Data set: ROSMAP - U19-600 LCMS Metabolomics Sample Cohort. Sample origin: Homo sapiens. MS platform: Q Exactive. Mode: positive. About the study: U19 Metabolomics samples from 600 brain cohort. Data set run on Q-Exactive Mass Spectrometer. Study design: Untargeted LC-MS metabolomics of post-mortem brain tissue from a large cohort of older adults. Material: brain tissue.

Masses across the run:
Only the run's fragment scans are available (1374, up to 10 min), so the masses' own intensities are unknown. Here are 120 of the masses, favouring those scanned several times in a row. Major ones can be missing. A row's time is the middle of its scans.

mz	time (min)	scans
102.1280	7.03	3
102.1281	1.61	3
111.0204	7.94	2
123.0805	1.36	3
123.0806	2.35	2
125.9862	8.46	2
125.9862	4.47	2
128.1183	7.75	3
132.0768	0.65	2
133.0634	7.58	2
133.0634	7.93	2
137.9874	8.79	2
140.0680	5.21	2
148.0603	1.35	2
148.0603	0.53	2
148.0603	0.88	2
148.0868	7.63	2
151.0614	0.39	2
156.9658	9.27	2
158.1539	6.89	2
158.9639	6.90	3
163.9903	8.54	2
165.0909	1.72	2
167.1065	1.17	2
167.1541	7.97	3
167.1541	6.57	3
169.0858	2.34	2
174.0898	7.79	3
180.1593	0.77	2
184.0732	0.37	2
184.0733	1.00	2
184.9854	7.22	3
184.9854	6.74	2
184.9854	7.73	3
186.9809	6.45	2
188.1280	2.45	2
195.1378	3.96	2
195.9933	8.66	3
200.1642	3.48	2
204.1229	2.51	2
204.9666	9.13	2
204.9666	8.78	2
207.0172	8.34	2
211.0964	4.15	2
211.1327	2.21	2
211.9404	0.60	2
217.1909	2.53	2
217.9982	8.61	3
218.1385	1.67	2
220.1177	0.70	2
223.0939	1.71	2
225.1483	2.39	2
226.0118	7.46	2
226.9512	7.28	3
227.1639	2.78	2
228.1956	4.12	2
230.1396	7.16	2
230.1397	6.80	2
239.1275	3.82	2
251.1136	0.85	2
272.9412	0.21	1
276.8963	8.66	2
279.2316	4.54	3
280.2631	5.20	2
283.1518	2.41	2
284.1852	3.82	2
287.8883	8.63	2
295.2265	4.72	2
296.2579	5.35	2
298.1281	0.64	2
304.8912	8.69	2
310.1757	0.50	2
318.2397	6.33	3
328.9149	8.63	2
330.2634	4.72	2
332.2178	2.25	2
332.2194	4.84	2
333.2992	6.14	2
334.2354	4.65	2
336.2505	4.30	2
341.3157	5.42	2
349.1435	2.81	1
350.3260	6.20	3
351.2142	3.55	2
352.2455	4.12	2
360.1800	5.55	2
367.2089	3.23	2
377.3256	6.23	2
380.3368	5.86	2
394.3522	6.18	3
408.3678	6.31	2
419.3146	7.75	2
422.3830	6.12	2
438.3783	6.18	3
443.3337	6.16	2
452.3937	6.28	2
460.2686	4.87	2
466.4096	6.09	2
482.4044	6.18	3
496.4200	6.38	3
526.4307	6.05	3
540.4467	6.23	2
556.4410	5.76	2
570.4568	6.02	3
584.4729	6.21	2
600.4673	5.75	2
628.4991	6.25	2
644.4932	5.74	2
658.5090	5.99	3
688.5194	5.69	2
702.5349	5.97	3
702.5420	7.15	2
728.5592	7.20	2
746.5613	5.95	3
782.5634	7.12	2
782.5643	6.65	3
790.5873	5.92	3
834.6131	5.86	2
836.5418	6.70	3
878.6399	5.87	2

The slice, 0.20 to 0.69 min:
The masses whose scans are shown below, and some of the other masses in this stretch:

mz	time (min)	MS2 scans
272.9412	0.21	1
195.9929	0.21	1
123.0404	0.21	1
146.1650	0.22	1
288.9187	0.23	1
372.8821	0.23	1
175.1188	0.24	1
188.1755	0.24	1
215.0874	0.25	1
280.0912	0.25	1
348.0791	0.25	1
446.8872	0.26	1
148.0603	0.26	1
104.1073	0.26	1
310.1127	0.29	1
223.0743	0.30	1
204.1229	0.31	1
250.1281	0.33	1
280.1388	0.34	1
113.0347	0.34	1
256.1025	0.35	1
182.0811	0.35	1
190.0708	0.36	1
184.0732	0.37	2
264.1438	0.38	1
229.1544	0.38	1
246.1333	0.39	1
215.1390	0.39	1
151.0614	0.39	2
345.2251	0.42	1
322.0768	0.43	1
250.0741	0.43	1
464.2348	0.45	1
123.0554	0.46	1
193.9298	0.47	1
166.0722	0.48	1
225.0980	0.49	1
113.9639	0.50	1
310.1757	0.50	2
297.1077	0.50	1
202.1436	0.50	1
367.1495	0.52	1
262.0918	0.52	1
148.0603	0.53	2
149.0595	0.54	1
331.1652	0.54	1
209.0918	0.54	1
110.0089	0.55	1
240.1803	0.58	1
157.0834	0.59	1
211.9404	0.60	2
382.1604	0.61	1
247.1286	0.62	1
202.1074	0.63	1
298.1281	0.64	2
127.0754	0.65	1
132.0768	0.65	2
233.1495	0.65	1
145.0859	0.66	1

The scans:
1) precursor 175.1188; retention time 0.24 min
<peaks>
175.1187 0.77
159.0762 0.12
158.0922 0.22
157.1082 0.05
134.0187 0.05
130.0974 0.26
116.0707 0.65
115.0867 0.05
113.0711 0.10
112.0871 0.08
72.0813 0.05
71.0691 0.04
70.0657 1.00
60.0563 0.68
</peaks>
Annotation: Tentatively Arginine, NC(N)=NCCCC(N)C(=O)O (C6H14N4O2, [M+H]+). Estimated probability 0.69. Likely class: Carboxylic acids and derivatives.
Peak assignments:
70.0657 = C4H8N+
72.0813 = C4H10N+
112.0871 = C5H10N3+ (CH5NO2 lost)
113.0711 = C5H9N2O+ (CH6N2O lost)
115.0867 = C5H11N2O+ (CH4N2O lost)
116.0707 = C5H10NO2+ (CH5N3 lost)
130.0974 = C5H12N3O+ (CH3NO lost)
157.1082 = C6H13N4O+ (H2O lost)
158.0922 = C6H12N3O2+ (NH3 lost)
175.1187 = C6H15N4O2+ precursor
Ranked candidates for C6H14N4O2 [M+H]+:
Arginine, NC(N)=NCCCC(N)C(=O)O (0.69)
something else (0.31)

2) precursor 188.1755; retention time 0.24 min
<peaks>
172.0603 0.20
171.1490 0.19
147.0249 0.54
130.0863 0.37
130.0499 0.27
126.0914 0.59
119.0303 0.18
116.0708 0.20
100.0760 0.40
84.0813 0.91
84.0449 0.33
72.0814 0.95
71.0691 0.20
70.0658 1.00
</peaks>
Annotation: Tentatively N1-Acetylspermidine, CC(=O)NCCCNCCCCN (C9H21N3O, [M+H]+). Estimated probability 0.55. Likely class: Carboximidic acids and derivatives.
Peak assignments:
70.0658 = C4H8N+
72.0814 = C4H10N+
84.0449 = C4H6NO+
84.0813 = C5H10N+
100.0760 = C5H10NO+ (C4H12N2 lost)
171.1490 = C9H19N2O+ (NH3 lost)
Ranked candidates for C9H21N3O [M+H]+:
N1-Acetylspermidine, CC(=O)NCCCNCCCCN (0.55)
N8-Acetylspermidine, CC(=O)NCCCCNCCCN (0.03)
something else (0.42)

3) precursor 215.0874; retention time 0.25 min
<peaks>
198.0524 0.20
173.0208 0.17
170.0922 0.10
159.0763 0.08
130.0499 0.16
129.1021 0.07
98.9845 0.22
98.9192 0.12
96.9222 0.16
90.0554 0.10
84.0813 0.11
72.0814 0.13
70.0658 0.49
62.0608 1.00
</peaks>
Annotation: Unassigned.

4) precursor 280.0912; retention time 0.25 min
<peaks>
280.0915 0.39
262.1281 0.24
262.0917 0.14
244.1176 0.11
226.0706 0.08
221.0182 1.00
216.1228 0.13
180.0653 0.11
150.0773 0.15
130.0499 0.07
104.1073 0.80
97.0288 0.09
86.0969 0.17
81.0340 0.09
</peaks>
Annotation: [M+Na]+ of C8H20NO6P, probably Glycero-3-phosphocholine, C[N+](C)(C)CCOP(=O)([O-])OCC(O)CO. Estimated probability 0.78. Likely class: Glycerophospholipids.
Peak assignments:
81.0340 = C5H5O+
86.0969 = C5H12N+
97.0288 = C5H5O2+
104.1073 = C5H14NO+ choline
130.0499 = C5H8NO3+
221.0182 = C5H11NaO6P+ (piece *CCOP(=O)([O-])OCC(O)CO)
280.0915 = C8H20NNaO6P+ precursor
Ranked candidates for C8H20NO6P [M+Na]+:
Glycero-3-phosphocholine, C[N+](C)(C)CCOP(=O)([O-])OCC(O)CO (0.78)
something else (0.22)

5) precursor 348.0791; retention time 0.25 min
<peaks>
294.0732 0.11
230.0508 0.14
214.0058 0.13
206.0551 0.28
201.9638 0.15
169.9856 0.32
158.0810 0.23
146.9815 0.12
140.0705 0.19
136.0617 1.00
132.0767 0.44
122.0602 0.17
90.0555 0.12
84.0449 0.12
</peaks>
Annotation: By mass alone: 158.0810 C7H12NO3+, 140.0705 C7H10NO2+, 136.0617 C5H6N5+, 122.0602 C7H8NO+, 90.0555 C3H8NO2+, 84.0449 C4H6NO+. Formula candidates: C11H18N5O4S2+ 0.10.

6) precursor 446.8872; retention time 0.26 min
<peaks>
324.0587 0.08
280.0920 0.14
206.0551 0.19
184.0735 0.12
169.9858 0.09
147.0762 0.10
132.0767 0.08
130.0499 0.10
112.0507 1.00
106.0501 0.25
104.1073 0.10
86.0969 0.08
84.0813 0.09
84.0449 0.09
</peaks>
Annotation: By mass alone: 147.0762 C5H11N2O3+, 130.0499 C5H8NO3+, 112.0507 C4H6N3O+, 106.0501 C3H8NO3+, 104.1073 C5H14NO+, 86.0969 C5H12N+, 84.0813 C5H10N+, 84.0449 C4H6NO+.

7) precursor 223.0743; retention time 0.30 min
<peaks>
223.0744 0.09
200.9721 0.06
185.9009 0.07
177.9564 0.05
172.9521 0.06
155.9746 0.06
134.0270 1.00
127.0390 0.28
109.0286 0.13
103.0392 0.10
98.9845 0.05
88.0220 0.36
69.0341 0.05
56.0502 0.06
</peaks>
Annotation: [M+H]+ of C7H14N2O4S, probably Cystathionine, NC(CCSCC(N)C(=O)O)C(=O)O. Estimated probability 0.83. Likely class: Carboxylic acids and derivatives.
Peak assignments:
56.0502 = C3H6N+
69.0341 = C4H5O+
88.0220 = C3H6NS+
103.0392 = C4H7O3+
109.0286 = C6H5O2+
127.0390 = C6H7O3+
134.0270 = C4H8NO2S+ (C3H7NO2 lost)
223.0744 = C7H15N2O4S+ precursor
Ranked candidates for C7H14N2O4S [M+H]+:
Cystathionine, NC(CCSCC(N)C(=O)O)C(=O)O (0.83)
something else (0.17)

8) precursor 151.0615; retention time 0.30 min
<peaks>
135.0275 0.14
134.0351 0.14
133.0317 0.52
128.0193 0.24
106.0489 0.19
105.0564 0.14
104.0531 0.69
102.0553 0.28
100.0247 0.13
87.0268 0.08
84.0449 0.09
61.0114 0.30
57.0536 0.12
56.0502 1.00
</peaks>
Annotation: [M+H]+ of C5H11NO2S, probably Methionine, CSCCC(N)C(=O)O. Estimated probability 0.86. Likely class: Carboxylic acids and derivatives. The selected precursor is its M+1 isotope peak.

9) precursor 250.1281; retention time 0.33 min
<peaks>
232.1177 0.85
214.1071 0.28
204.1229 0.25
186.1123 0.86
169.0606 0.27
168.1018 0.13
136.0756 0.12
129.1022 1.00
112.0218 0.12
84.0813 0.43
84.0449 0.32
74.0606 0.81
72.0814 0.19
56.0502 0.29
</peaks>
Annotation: Ion C10H20NO6+, likely [M+H]+ of C10H19NO6; structure open. Estimated probability 0.97. Likely class: Carboxylic acids and derivatives.
Peak assignments:
56.0502 = C3H6N+
72.0814 = C4H10N+
74.0606 = C3H8NO+
84.0449 = C4H6NO+
84.0813 = C5H10N+
136.0756 = C8H10NO+
168.1018 = C9H14NO2+
186.1123 = C9H16NO3+ (CH2O2 + H2O lost)
204.1229 = C9H18NO4+ (CH2O2 lost)
214.1071 = C10H16NO4+ (2 H2O lost)
232.1177 = C10H18NO5+ (H2O lost)
Ranked candidates for C10H19NO6 [M+H]+:
CC(C)C(NCC(=O)C(O)C(O)CO)C(=O)O (0.23)
CC(C)C(NCC1(O)OCC(O)C1O)C(=O)O (in silico) (0.04)
O=C(O)C1CCCN1CC(O)C(O)C(O)CO (0.04)
something else (0.69)

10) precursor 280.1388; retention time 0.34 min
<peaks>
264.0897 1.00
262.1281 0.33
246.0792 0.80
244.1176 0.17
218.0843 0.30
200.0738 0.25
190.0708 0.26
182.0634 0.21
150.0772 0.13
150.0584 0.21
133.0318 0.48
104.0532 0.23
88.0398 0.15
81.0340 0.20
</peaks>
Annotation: Ion formula probably C11H22NO7+. Some main peaks are unassigned, so the spectrum may be mixed.

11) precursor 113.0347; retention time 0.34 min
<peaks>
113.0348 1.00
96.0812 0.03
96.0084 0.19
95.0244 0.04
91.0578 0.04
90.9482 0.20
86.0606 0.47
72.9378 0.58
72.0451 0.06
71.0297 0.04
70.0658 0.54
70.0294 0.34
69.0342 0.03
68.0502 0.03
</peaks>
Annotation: Ion formula probably C4H5N2O2+. Some main peaks are unassigned, so the spectrum may be mixed.

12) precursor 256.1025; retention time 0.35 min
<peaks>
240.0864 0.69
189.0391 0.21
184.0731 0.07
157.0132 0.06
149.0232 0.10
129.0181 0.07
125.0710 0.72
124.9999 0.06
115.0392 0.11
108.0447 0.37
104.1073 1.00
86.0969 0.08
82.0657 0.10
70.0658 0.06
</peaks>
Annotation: Ion formula C8H18NO8+; adduct and structure open. This scan alone may not settle the call. Estimated probability 0.97.
Peak assignments:
115.0392 = C5H7O3+
129.0181 = C5H5O4+
157.0132 = C6H5O5+
189.0391 = C7H9O6+

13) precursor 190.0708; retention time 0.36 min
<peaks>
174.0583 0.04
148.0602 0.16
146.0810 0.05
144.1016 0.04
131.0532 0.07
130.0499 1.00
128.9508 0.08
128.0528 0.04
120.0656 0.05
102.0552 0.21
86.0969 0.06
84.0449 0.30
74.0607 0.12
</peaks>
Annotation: Tentatively N-acetyl-dl-glutamic acid, CC(=O)NC(CCC(=O)O)C(=O)O (C7H11NO5, [M+H]+). Estimated probability 0.62. Likely class: Carboxylic acids and derivatives.
Peak assignments:
74.0607 = C3H8NO+
84.0449 = C4H6NO+
102.0552 = C4H8NO2+ (C3H4O3 lost)
120.0656 = C4H10NO3+ (C3H2O2 lost)
130.0499 = C5H8NO3+ (C2H4O2 lost)
146.0810 = C6H12NO3+ (CO2 lost)
148.0602 = C5H10NO4+ (C2H2O lost)
Ranked candidates for C7H11NO5 [M+H]+:
N-acetyl-dl-glutamic acid, CC(=O)NC(CCC(=O)O)C(=O)O (0.62)
something else (0.38)

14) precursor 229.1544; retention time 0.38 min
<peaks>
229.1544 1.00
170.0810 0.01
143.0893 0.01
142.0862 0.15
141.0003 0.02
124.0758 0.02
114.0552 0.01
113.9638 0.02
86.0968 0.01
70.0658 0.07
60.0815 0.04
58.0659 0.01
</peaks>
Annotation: Tentatively Tmap, CC(C(=O)N1CCCC1C(=O)[O-])[N+](C)(C)C (C11H21N2O3, [M]+). Estimated probability 0.70. Likely class: Carboxylic acids and derivatives.
Peak assignments:
58.0659 = C3H8N+
60.0815 = C3H10N+
70.0658 = C4H8N+
86.0968 = C5H12N+
114.0552 = C5H8NO2+
124.0758 = C7H10NO+
142.0862 = C7H12NO2+ (C4H9NO lost)
170.0810 = C8H12NO3+ (C3H9N lost)
229.1544 = C11H21N2O3+ precursor
Ranked candidates for C11H20N2O3 [M]+:
Tmap, CC(C(=O)N1CCCC1C(=O)[O-])[N+](C)(C)C (0.70)
something else (0.30)

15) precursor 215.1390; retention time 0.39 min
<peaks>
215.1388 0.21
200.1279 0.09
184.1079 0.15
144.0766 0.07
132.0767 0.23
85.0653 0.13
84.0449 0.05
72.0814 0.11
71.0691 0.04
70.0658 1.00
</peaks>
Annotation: Tentatively H-Pro-Val-OH, CC(C)C(NC(=O)C1CCCN1)C(=O)O or a related isomer (C10H18N2O3, [M+H]+). Estimated probability 0.52. Likely class: Carboxylic acids and derivatives.
Peak assignments:
70.0658 = C4H8N+
72.0814 = C4H10N+
84.0449 = C4H6NO+
85.0653 = C5H9O+
215.1388 = C10H19N2O3+ precursor

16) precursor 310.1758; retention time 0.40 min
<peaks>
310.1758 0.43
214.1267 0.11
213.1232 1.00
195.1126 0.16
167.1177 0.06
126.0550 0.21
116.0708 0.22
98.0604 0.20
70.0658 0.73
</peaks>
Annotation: Likely Pro-Pro-Pro, O=C(O)C1CCCN1C(=O)C1CCCN1C(=O)C1CCCN1 or a close isomer (C15H23N3O4, [M+H]+). Estimated probability 0.78. Likely class: Polypeptides.
Peak assignments:
70.0658 = C4H8N+
98.0604 = C5H8NO+
116.0708 = C5H10NO2+
126.0550 = C6H8NO2+
167.1177 = C9H15N2O+
195.1126 = C10H15N2O2+
213.1232 = C10H17N2O3+ (C5H7NO lost)
310.1758 = C15H24N3O4+ precursor

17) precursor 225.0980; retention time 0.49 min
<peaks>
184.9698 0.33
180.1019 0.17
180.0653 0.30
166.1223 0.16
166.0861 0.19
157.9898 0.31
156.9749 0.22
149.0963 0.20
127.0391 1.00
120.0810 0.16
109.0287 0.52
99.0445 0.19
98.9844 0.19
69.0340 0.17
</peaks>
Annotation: Ion formula probably C9H13N4O3+. Estimated probability 0.53.
Peak assignments:
69.0340 = C4H5O+
99.0445 = C5H7O2+
109.0287 = C6H5O2+
120.0810 = C8H10N+
127.0391 = C6H7O3+ (C3H6N4 lost)

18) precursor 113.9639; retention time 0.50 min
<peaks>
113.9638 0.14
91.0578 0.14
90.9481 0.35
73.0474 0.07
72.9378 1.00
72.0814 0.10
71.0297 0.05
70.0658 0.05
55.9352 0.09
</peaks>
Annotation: Likely iron adduct ion: FeC2H4NO+. Estimated probability 0.97.

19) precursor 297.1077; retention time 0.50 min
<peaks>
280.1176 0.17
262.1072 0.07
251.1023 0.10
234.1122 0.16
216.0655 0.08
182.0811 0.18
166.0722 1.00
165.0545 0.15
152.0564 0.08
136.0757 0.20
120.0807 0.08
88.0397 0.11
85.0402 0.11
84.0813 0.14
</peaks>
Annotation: Tentatively Aspartyltyrosine, NC(CC(=O)O)C(=O)NC(Cc1ccc(O)cc1)C(=O)O or a related isomer (C13H16N2O6, [M+H]+). Estimated probability 0.60. Likely class: Carboxylic acids and derivatives.
Peak assignments:
84.0813 = C5H10N+
85.0402 = C3H5N2O+
88.0397 = C3H6NO2+
120.0807 = C8H10N+
136.0757 = C8H10NO+
152.0564 = C4H10NO5+
165.0545 = C9H9O3+
166.0722 = C5H12NO5+
182.0811 = C9H12NO3+
216.0655 = C12H10NO3+
251.1023 = C12H15N2O4+ (CH2O2 lost)

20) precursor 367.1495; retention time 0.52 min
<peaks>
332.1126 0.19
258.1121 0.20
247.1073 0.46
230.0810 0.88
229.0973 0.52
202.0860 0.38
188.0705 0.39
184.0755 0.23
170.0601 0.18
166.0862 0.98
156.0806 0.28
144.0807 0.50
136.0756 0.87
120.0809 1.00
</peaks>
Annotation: Ion C17H23N2O7+, likely [M+H]+ of C17H22N2O7; structure open. Estimated probability 0.78.
Peak assignments:
120.0809 = C8H10N+
136.0756 = C8H10NO+
144.0807 = C10H10N+
156.0806 = C11H10N+
166.0862 = C9H12NO2+
170.0601 = C11H8NO+
184.0755 = C12H10NO+
188.0705 = C11H10NO2+
202.0860 = C12H12NO2+
229.0973 = C13H13N2O2+
230.0810 = C13H12NO3+
247.1073 = C13H15N2O3+
258.1121 = C15H16NO3+
332.1126 = C17H18NO6+ (H2O + NH3 lost)
Ranked candidates for C17H22N2O7 [M+H]+:
Tryptophan 2-C-mannoside, NC(Cc1c(C2OC(CO)C(O)C(O)C2O)[nH]c2ccccc12)C(=O)O (0.28)
1-beta-D-Glucopyranosyl-L-tryptophan, NC(Cc1cn(C2OC(CO)C(O)C(O)C2O)c2ccccc12)C(=O)O (0.07)
something else (0.65)

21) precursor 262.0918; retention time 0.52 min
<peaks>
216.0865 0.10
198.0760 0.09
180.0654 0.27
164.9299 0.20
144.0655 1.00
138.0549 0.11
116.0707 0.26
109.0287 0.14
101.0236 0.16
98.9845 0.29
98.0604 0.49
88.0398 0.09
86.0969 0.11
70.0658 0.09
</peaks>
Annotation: Tentatively 2-(3-carboxypropanoylamino)hexanedioic acid, O=C(O)CCCC(NC(=O)CCC(=O)O)C(=O)O (C10H15NO7, [M+H]+). Estimated probability 0.68. Likely class: Carboxylic acids and derivatives.
Peak assignments:
70.0658 = C4H8N+
86.0969 = C5H12N+
88.0398 = C3H6NO2+
98.0604 = C5H8NO+
101.0236 = C4H5O3+
109.0287 = C6H5O2+
116.0707 = C5H10NO2+
138.0549 = C7H8NO2+
144.0655 = C6H10NO3+
180.0654 = C9H10NO3+
198.0760 = C9H12NO4+ (CH2O2 + H2O lost)
216.0865 = C9H14NO5+ (CH2O2 lost)
Ranked candidates for C10H15NO7 [M+H]+:
2-(3-carboxypropanoylamino)hexanedioic acid, O=C(O)CCCC(NC(=O)CCC(=O)O)C(=O)O (0.68)
something else (0.32)

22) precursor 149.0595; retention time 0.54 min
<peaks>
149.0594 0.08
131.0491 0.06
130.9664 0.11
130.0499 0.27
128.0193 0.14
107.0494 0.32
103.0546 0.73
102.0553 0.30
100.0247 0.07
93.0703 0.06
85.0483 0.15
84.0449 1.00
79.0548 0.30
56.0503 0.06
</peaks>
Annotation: Ion C9H9O2+, likely [M+H]+ of C9H8O2; structure open. Some main peaks are unassigned, so the spectrum may be mixed.

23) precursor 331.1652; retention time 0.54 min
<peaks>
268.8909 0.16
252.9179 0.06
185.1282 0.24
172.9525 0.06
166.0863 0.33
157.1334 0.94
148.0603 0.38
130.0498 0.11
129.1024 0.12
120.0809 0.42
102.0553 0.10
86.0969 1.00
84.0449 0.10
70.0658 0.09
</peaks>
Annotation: Ion formula probably C18H23N2O4+. Estimated probability 0.68.
Peak assignments:
70.0658 = C4H8N+
84.0449 = C4H6NO+
86.0969 = C5H12N+
102.0553 = C4H8NO2+
120.0809 = C8H10N+
129.1024 = C6H13N2O+
130.0498 = C5H8NO3+
148.0603 = C5H10NO4+
157.1334 = C8H17N2O+
166.0863 = C9H12NO2+
185.1282 = C9H17N2O2+

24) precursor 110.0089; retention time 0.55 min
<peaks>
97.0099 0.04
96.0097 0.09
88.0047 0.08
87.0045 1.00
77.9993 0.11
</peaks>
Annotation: Likely magnesium adduct ion: MgC3H4NO2+. Estimated probability 0.94.

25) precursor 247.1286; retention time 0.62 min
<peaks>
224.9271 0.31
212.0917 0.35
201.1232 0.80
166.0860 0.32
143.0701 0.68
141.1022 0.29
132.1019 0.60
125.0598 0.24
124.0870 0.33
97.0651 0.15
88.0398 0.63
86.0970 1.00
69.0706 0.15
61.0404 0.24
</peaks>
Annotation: Ion C10H19N2O5+, likely [M+H]+ of C10H18N2O5; structure open. Estimated probability 0.96. Likely class: Carboxylic acids and derivatives.
Peak assignments:
69.0706 = C5H9+
86.0970 = C5H12N+
88.0398 = C3H6NO2+
97.0651 = C6H9O+
125.0598 = C7H9O2+
132.1019 = C6H14NO2+
141.1022 = C7H13N2O+
143.0701 = C7H11O3+
166.0860 = C9H12NO2+
201.1232 = C9H17N2O3+ (CH2O2 lost)
212.0917 = C10H14NO4+ (H2O + NH3 lost)

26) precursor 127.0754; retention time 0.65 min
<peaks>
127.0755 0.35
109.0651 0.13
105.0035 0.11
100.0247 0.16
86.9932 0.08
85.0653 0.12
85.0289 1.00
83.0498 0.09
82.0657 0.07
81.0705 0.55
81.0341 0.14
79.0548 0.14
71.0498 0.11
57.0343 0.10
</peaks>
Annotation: Ion formula C7H11O2+; adduct and structure open. Estimated probability 1.00.
Peak assignments:
57.0343 = C3H5O+ (C4H6O lost)
71.0498 = C4H7O+ (C3H4O lost)
79.0548 = C6H7+ (CH4O2 lost)
81.0341 = C5H5O+ (C2H6O lost)
81.0705 = C6H9+ (CH2O2 lost)
83.0498 = C5H7O+ (C2H4O lost)
85.0289 = C4H5O2+ (C3H6 lost)
85.0653 = C5H9O+ (C2H2O lost)
109.0651 = C7H9O+ (H2O lost)
127.0755 = C7H11O2+ precursor

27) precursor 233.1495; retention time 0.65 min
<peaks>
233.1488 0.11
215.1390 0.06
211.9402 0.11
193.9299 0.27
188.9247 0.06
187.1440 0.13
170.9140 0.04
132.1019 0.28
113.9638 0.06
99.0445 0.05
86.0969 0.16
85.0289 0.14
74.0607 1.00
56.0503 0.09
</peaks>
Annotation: Ion C10H21N2O4+, likely [M+H]+ of C10H20N2O4; structure open. Estimated probability 0.99. Likely class: Carboxylic acids and derivatives.
Peak assignments:
56.0503 = C3H6N+
74.0607 = C3H8NO+
85.0289 = C4H5O2+
86.0969 = C5H12N+
99.0445 = C5H7O2+
132.1019 = C6H14NO2+
187.1440 = C9H19N2O2+ (CH2O2 lost)
215.1390 = C10H19N2O3+ (H2O lost)
233.1488 = C10H21N2O4+ precursor
Ranked candidates for C10H20N2O4 [M+H]+:
Threonylleucine, CC(C)CC(NC(=O)C(N)C(C)O)C(=O)O (0.18)
Thr-Ile, CCC(C)C(NC(=O)C(N)C(C)O)C(=O)O (0.05)
something else (0.77)

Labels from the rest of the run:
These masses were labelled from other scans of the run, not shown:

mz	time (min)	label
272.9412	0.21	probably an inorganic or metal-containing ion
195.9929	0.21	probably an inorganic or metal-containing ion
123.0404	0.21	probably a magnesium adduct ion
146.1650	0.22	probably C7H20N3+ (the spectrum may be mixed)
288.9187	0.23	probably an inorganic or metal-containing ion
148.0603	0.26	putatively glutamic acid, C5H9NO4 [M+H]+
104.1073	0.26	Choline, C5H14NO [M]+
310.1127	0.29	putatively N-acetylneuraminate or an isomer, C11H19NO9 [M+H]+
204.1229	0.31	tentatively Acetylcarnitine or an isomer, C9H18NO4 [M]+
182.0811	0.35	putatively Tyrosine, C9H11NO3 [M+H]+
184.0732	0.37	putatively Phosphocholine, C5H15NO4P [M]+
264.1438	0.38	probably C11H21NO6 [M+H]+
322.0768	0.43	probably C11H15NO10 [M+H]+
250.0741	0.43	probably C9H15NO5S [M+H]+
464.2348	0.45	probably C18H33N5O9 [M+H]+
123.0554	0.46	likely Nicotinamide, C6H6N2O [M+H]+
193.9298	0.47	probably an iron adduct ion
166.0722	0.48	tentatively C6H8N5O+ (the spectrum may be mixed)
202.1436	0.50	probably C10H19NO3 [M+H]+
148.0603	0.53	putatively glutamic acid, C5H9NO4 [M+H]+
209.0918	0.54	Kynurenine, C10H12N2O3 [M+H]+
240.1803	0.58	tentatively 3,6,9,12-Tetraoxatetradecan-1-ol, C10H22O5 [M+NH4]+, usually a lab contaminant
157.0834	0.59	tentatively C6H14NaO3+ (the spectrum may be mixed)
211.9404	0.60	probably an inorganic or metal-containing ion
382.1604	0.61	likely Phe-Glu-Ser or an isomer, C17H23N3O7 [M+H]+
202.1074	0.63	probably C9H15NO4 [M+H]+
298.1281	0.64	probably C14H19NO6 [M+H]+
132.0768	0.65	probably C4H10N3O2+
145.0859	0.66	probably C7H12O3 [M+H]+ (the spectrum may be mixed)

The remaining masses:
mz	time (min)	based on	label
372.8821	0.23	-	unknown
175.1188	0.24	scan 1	tentatively Arginine, C6H14N4O2 [M+H]+
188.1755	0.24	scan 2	tentatively N1-Acetylspermidine, C9H21N3O [M+H]+
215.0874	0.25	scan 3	unknown
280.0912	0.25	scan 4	likely Glycero-3-phosphocholine, C8H20NO6P [M+Na]+
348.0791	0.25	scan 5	unknown
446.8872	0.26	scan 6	unknown
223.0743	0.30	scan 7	likely Cystathionine, C7H14N2O4S [M+H]+
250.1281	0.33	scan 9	probably C10H19NO6 [M+H]+
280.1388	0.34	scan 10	tentatively C11H22NO7+ (the spectrum may be mixed)
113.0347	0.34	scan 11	tentatively C4H5N2O2+ (the spectrum may be mixed)
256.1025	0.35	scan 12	probably C8H18NO8+
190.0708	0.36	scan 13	tentatively N-acetyl-dl-glutamic acid, C7H11NO5 [M+H]+
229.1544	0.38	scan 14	tentatively Tmap, C11H21N2O3 [M]+
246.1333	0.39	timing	probably [M+H-H2O]+ of the molecule that gives 264.1438 (C11H21NO6)
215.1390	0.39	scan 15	tentatively H-Pro-Val-OH or an isomer, C10H18N2O3 [M+H]+
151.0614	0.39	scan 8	perhaps an isotope peak of C5H12NO2S+
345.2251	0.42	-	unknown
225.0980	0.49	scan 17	tentatively C9H13N4O3+
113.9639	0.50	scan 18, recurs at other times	probably an iron adduct ion (perhaps background, or a peak's tail)
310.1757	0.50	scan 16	likely Pro-Pro-Pro or an isomer, C15H23N3O4 [M+H]+
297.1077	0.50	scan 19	tentatively Aspartyltyrosine or an isomer, C13H16N2O6 [M+H]+
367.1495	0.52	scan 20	probably C17H22N2O7 [M+H]+
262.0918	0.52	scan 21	tentatively 2-(3-carboxypropanoylamino)hexanedioic acid, C10H15NO7 [M+H]+
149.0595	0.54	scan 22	probably C9H8O2 [M+H]+ (the spectrum may be mixed)
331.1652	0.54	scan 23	tentatively C18H23N2O4+
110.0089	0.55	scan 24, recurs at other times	probably a magnesium adduct ion (perhaps background, or a peak's tail)
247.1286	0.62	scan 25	probably C10H18N2O5 [M+H]+
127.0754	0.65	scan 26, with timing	probably [M+H-H2O]+ of the molecule that gives 145.0859 (C7H12O3)
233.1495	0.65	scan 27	probably C10H20N2O4 [M+H]+

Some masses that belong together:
- At 0.38 min, 2 masses probably come from one molecule, C11H21NO6: 264.1438 [M+H]+ and 246.1333 [M+H-H2O]+.
- At 0.66 min, 2 masses probably come from one molecule, C7H12O3: 145.0859 [M+H]+ and 127.0754 [M+H-H2O]+.